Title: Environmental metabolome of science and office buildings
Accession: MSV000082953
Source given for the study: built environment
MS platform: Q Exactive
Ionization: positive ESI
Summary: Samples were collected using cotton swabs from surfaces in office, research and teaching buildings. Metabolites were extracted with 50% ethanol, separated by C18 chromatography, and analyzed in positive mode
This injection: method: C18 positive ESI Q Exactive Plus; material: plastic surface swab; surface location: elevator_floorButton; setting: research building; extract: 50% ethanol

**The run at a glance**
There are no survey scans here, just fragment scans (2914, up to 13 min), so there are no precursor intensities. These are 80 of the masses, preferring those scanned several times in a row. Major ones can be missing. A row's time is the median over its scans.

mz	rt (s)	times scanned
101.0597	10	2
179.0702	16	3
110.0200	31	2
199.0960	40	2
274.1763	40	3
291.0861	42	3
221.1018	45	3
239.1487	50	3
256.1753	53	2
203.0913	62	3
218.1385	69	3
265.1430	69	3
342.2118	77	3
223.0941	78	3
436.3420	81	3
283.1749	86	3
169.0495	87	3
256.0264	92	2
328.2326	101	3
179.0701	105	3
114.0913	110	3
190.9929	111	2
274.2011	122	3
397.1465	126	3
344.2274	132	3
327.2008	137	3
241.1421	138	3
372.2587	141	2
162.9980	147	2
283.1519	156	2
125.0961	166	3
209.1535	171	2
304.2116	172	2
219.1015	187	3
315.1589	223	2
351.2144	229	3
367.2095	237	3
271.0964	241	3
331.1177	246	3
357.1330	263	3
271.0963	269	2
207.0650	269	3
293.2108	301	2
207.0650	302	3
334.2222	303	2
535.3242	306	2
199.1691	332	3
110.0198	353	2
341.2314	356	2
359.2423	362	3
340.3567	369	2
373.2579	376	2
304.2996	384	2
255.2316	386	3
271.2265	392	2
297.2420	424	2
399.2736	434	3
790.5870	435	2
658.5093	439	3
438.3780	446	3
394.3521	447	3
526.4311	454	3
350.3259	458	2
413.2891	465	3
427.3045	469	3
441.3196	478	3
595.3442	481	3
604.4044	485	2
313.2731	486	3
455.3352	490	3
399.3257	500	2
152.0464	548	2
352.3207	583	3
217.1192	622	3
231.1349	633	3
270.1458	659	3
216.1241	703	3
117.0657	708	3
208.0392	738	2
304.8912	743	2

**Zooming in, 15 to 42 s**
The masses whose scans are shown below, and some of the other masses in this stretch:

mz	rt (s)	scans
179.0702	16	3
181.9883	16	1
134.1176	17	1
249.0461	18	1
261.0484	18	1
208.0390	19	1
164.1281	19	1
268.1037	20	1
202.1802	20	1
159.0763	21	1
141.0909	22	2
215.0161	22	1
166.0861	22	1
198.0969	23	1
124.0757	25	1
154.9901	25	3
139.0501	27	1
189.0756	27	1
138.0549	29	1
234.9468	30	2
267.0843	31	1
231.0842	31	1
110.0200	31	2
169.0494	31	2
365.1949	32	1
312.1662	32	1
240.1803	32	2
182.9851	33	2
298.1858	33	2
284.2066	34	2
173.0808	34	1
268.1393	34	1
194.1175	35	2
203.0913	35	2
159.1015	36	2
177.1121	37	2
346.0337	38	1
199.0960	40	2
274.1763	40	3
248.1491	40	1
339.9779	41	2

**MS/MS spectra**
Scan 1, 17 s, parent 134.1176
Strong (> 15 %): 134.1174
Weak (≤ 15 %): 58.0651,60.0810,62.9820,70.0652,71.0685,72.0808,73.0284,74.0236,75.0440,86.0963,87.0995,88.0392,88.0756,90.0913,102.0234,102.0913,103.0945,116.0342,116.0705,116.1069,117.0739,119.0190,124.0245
Composition C6H16NO2+; not identified further. (p = 1.00). Class: Organonitrogen compounds.
Candidates for C6H16NO2 [M]+, with the chance of each:
diethyl-hydroxy-(2-hydroxyethyl)azanium, CC[N+](O)(CC)CCO, p=0.27
something else, p=0.73
Peaks:
58.0651 = C3H8N+ (C3H8O2 lost)
60.0810 = C3H10N+ (C3H6O2 lost)
70.0652 = C4H8N+
72.0808 = C4H10N+ (C2H6O2 lost)
73.0284 = C3H5O2+
86.0963 = C5H12N+ (CH4O2 lost)
88.0756 = C4H10NO+ (C2H6O lost)
90.0913 = C4H12NO+ (C2H4O lost)
102.0913 = C5H12NO+ (CH4O lost)
116.1069 = C6H14NO+ (H2O lost)
134.1174 = C6H16NO2+ (precursor)

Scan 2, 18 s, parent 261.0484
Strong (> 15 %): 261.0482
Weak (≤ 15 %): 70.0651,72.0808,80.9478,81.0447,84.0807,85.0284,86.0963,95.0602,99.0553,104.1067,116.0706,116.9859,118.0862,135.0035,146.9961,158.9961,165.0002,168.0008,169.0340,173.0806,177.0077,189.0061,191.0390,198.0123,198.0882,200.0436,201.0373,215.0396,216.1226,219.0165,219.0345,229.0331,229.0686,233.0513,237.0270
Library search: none. No confident formula. By mass alone: 99.0553 C4H7N2O+, 95.0602 C5H7N2+, 85.0284 C4H5O2+, 81.0447 C4H5N2+, 70.0651 C4H8N+.

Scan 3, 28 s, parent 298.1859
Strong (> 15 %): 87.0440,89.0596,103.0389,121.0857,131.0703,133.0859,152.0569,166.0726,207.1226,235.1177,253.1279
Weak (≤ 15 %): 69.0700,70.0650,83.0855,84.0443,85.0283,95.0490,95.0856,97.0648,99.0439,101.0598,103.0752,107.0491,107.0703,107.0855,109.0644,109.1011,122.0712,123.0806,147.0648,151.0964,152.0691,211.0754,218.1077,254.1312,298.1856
C12H28NO7+; most likely C12H24O7 as [M+NH4]+. No structure assigned. A better scan would help confirm this. (p = 0.87).
Candidates for C12H24O7 [M+NH4]+, with the chance of each:
CCOC(=O)COCCOCCOCCOCCO, p=0.39
something else, p=0.61
Peaks:
87.0440 = C4H7O2+
89.0596 = C4H9O2+
95.0490 = C6H7O+
95.0856 = C7H11+
99.0439 = C5H7O2+
103.0389 = C4H7O3+
107.0491 = C7H7O+
109.0644 = C7H9O+
121.0857 = C5H13O3+
131.0703 = C6H11O3+
133.0859 = C6H13O3+
147.0648 = C6H11O4+
151.0964 = C6H15O4+
207.1226 = C9H19O5+ (C3H9NO2 lost)
235.1177 = C10H19O6+
253.1279 = C10H21O7+ (C2H7N lost)
298.1856 = C12H28NO7+ (precursor)

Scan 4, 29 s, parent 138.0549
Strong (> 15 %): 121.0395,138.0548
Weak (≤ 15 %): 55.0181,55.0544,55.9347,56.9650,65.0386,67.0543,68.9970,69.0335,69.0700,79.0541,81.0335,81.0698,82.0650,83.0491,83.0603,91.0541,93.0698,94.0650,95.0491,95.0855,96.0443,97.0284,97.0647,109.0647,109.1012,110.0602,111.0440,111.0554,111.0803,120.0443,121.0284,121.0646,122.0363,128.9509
Composition C7H8NO2+; not identified further.

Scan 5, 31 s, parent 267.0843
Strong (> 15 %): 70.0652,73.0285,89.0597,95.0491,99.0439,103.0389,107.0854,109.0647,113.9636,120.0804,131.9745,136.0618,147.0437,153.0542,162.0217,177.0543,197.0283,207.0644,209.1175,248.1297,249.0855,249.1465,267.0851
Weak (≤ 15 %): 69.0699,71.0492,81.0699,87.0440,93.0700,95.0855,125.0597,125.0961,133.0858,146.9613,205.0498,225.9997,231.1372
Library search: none. No confident formula. Neutral losses: C2H4O2 to 207.0644. By mass alone: 153.0542 C8H9O3+, 136.0618 C5H6N5+, 133.0858 C6H13O3+, 125.0961 C8H13O+, 125.0597 C7H9O2+, 120.0804 C8H10N+, 109.0647 C7H9O+, 107.0854 C8H11+, 103.0389 C4H7O3+, 99.0439 C5H7O2+, 95.0855 C7H11+, 95.0491 C6H7O+, 93.0700 C7H9+, 89.0597 C4H9O2+, 87.0440 C4H7O2+, 81.0699 C6H9+, 73.0285 C3H5O2+, 71.0492 C4H7O+, 70.0652 C4H8N+, 69.0699 C5H9+.

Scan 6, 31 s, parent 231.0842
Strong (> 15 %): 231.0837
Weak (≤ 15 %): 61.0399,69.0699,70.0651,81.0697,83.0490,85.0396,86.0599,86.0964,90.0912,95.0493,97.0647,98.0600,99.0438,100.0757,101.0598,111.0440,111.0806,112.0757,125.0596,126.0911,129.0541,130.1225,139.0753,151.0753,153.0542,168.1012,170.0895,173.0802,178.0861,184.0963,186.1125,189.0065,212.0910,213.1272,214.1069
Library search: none. No confident formula. By mass alone: 153.0542 C8H9O3+, 129.0541 C6H9O3+, 126.0911 C7H12NO+, 112.0757 C6H10NO+, 101.0598 C5H9O2+, 100.0757 C5H10NO+, 99.0438 C5H7O2+, 98.0600 C5H8NO+, 95.0493 C6H7O+, 86.0599 C4H8NO+, 85.0396 C3H5N2O+, 83.0490 C5H7O+, 81.0697 C6H9+, 70.0651 C4H8N+, 69.0699 C5H9+.

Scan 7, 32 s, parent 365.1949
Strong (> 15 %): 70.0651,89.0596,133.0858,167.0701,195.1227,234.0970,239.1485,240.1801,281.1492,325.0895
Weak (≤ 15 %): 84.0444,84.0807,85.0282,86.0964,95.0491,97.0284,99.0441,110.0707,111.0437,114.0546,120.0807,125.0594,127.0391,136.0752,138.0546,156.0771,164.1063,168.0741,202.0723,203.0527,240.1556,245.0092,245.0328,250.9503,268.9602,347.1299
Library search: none. No confident formula. By mass alone: 133.0858 C6H13O3+, 111.0437 C6H7O2+, 110.0707 C5H8N3+, 99.0441 C5H7O2+, 97.0284 C5H5O2+, 95.0491 C6H7O+, 89.0596 C4H9O2+, 86.0964 C5H12N+, 84.0807 C5H10N+, 84.0444 C4H6NO+, 70.0651 C4H8N+.

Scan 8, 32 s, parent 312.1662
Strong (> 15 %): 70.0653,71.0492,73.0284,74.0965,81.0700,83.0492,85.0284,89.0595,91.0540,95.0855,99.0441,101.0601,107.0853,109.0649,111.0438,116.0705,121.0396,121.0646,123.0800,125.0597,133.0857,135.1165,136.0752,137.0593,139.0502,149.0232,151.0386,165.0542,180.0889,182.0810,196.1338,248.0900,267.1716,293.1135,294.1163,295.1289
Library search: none. Formula candidates: C13H22N5O4+, score 0.35. By mass alone: 139.0502 C6H7N2O2+, 136.0752 C8H10NO+, 135.1165 C10H15+, 133.0857 C6H13O3+, 123.0800 C8H11O+, 121.0646 C8H9O+, 116.0705 C5H10NO2+, 111.0438 C6H7O2+, 109.0649 C7H9O+, 107.0853 C8H11+, 101.0601 C5H9O2+, 99.0441 C5H7O2+, 95.0855 C7H11+, 91.0540 C7H7+, 89.0595 C4H9O2+, 85.0284 C4H5O2+, 83.0492 C5H7O+, 81.0700 C6H9+, 74.0965 C4H12N+, 73.0284 C3H5O2+, 71.0492 C4H7O+, 70.0653 C4H8N+.

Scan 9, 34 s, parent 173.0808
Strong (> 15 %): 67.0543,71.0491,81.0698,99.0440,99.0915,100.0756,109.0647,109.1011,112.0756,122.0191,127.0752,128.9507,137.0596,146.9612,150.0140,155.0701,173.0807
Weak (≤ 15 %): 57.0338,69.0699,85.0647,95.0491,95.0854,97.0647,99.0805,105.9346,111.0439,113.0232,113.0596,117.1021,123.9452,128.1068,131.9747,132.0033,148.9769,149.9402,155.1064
Best ion formula, uncertain: C8H13O4+. Much of the strong signal is not assigned to this ion.

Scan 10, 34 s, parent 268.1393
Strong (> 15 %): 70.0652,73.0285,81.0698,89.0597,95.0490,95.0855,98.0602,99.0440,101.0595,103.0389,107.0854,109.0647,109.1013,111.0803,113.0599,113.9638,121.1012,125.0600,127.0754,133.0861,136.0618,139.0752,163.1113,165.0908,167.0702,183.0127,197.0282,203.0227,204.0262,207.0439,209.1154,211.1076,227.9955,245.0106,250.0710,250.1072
Best ion formula, uncertain: C10H22NO7+. A better scan would help confirm this. (p = 0.81).
Peaks:
70.0652 = C4H8N+
73.0285 = C3H5O2+
81.0698 = C6H9+
89.0597 = C4H9O2+
95.0490 = C6H7O+
95.0855 = C7H11+
98.0602 = C5H8NO+
99.0440 = C5H7O2+
101.0595 = C5H9O2+
103.0389 = C4H7O3+
107.0854 = C8H11+
109.0647 = C7H9O+
109.1013 = C8H13+
111.0803 = C7H11O+
113.0599 = C6H9O2+
121.1012 = C9H13+
125.0600 = C7H9O2+
127.0754 = C7H11O2+
133.0861 = C6H13O3+
139.0752 = C8H11O2+
167.0702 = C9H11O3+

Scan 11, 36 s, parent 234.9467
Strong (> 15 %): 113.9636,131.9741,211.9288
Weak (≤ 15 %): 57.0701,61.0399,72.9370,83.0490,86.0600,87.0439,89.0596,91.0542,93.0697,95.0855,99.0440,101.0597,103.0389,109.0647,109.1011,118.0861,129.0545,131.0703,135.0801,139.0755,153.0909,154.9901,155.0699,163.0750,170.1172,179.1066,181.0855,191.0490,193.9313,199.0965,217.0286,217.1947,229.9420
Likely iron adduct ion: FeC4H7N2O4S+. (p = 0.63)

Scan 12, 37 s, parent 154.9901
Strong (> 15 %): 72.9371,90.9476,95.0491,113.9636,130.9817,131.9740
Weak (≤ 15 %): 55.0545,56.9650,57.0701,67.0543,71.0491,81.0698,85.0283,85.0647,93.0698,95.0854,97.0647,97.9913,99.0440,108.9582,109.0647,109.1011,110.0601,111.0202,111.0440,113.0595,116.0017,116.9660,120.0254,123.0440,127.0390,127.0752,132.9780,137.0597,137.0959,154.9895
Likely iron adduct ion: FeC4H7N2O+. (p = 0.89)

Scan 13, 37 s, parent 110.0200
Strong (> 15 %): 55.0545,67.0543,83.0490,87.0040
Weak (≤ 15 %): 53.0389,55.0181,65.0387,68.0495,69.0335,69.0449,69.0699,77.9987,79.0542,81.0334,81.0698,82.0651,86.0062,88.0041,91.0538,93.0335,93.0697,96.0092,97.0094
Reads as inorganic or metal-containing ion. A better scan would help confirm this. (p = 0.89)

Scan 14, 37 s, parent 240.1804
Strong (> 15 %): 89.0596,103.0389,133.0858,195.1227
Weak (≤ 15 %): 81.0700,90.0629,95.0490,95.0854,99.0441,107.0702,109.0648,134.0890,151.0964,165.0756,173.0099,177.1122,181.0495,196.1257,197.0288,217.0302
[M+NH4]+ of C10H22O5, probably 3,6,9,12-Tetraoxatetradecan-1-ol, CCOCCOCCOCCOCCO. (p = 0.71). Class: Organooxygen compounds.
Candidates for C10H22O5 [M+NH4]+, with the chance of each:
3,6,9,12-Tetraoxatetradecan-1-ol, CCOCCOCCOCCOCCO, p=0.71
something else, p=0.29
Peaks:
89.0596 = C4H9O2+
103.0389 = C4H7O3+
107.0702 = C4H11O3+ from *OCCOCCO
151.0964 = C6H15O4+ from *OCCOCCOCCO
177.1122 = C8H17O4+
195.1227 = C8H19O5+ (C2H7N lost)

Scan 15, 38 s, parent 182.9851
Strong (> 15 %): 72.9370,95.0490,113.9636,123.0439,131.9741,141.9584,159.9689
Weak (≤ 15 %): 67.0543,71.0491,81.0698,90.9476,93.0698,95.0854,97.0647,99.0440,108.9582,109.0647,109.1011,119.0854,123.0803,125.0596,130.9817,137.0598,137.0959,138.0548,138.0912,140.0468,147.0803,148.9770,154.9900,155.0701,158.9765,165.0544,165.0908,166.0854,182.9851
Likely iron adduct ion: FeC5H7N2O2+. (p = 0.88)

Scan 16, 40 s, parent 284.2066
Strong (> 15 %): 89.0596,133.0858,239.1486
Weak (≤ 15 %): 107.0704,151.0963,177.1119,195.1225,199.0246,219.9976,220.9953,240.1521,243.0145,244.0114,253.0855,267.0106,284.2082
[M+NH4]+ of C12H26O6; best candidate, uncertain: 3,6,9,12,15-Pentaoxaheptadecan-1-ol, CCOCCOCCOCCOCCOCCO. (p = 0.54).
Candidates for C12H26O6 [M+NH4]+, with the chance of each:
3,6,9,12,15-Pentaoxaheptadecan-1-ol, CCOCCOCCOCCOCCOCCO, p=0.54
something else, p=0.46
Peaks:
89.0596 = C4H9O2+
133.0858 = C6H13O3+
151.0963 = C6H15O4+
239.1486 = C10H23O6+ (C2H7N lost)
284.2082 = C12H30NO6+ (precursor)

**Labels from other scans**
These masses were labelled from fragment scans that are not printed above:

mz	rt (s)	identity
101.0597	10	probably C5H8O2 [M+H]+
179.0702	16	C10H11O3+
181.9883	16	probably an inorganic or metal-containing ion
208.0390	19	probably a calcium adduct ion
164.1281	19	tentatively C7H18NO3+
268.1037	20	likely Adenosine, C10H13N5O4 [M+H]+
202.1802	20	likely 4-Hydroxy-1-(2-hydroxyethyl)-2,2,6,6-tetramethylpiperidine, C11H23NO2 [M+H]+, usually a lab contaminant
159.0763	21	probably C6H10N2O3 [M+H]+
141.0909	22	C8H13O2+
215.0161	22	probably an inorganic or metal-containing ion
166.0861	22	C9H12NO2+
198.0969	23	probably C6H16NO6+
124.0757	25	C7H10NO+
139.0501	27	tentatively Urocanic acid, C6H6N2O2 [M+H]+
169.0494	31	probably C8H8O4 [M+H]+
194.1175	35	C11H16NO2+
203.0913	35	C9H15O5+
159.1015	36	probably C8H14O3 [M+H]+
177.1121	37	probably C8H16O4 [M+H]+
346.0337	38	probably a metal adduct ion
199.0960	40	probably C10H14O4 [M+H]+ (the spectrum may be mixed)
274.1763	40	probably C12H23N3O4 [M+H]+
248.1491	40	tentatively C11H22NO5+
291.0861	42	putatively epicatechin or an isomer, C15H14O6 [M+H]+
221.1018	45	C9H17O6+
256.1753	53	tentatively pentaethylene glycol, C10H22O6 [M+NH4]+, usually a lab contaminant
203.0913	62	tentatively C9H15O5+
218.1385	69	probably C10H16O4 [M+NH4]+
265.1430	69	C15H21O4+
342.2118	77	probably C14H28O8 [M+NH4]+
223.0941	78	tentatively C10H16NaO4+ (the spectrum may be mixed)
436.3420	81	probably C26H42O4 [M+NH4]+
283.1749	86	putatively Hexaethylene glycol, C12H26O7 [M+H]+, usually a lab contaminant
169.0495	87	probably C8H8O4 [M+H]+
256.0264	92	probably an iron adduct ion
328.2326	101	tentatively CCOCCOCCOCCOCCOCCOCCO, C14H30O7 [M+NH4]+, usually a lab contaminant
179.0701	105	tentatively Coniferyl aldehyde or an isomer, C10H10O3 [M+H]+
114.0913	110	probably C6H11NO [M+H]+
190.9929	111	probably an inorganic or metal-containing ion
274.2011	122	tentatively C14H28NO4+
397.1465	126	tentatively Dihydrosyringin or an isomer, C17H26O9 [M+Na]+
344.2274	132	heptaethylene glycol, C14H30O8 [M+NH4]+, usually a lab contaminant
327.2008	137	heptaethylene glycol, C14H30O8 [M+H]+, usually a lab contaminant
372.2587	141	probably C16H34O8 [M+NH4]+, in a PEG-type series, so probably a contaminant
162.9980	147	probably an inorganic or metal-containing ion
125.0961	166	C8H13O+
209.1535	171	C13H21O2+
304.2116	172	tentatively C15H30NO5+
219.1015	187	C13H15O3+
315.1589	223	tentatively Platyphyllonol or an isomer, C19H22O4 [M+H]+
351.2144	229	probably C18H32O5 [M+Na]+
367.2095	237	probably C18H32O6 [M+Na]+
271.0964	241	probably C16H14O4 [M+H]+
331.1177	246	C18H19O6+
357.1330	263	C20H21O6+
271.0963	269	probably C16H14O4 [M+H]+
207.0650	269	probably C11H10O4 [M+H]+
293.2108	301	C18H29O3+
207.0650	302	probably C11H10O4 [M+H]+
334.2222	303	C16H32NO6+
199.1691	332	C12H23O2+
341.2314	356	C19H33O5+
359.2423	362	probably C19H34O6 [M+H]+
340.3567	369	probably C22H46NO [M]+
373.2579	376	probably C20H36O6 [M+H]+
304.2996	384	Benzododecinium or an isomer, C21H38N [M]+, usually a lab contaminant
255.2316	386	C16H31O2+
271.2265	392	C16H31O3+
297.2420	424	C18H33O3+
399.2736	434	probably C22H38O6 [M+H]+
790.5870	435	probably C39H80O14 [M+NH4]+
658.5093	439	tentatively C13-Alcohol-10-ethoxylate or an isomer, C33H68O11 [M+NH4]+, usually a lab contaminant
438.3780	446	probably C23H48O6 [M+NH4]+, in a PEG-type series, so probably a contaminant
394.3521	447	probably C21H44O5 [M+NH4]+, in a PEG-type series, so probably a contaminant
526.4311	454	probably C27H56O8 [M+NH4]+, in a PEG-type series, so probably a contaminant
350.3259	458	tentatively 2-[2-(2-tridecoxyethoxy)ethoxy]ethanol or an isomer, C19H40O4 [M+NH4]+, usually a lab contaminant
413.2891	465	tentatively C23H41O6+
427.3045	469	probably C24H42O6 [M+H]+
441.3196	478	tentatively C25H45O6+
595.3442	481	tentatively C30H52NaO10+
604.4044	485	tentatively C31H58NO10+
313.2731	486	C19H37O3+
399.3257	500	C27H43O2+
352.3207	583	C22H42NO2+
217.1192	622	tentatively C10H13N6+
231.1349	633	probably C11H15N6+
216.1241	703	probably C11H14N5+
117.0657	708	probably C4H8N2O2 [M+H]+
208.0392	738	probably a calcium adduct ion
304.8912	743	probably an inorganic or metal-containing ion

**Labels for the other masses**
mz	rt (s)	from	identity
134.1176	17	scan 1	C6H16NO2+
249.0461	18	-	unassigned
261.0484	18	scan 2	unassigned
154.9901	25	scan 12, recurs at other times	probably an iron adduct ion (perhaps background, or a peak's tail)
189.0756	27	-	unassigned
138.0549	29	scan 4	probably C7H8NO2+
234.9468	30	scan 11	probably an iron adduct ion
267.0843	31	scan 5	unassigned
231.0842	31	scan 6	unassigned
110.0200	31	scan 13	probably an inorganic or metal-containing ion
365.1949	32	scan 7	unassigned
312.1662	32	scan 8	unassigned
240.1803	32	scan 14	likely 3,6,9,12-Tetraoxatetradecan-1-ol, C10H22O5 [M+NH4]+, usually a lab contaminant
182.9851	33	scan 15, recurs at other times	probably an iron adduct ion (perhaps background, or a peak's tail)
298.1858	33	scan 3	probably C12H24O7 [M+NH4]+
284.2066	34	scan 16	tentatively 3,6,9,12,15-Pentaoxaheptadecan-1-ol, C12H26O6 [M+NH4]+, usually a lab contaminant
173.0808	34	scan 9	tentatively C8H13O4+ (the spectrum may be mixed)
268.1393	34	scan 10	tentatively C10H22NO7+
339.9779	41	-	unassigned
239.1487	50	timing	probably [M+H]+ of the molecule that gives 256.1753 (tentatively pentaethylene glycol), usually a lab contaminant
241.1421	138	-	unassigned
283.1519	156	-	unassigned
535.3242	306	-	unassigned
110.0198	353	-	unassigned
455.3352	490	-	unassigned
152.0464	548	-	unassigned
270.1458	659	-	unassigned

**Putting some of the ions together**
- At 53 s, 2 masses probably come from one molecule, tentatively pentaethylene glycol (C10H22O6), usually a lab contaminant: 256.1753 [M+NH4]+ and 239.1487 [M+H]+.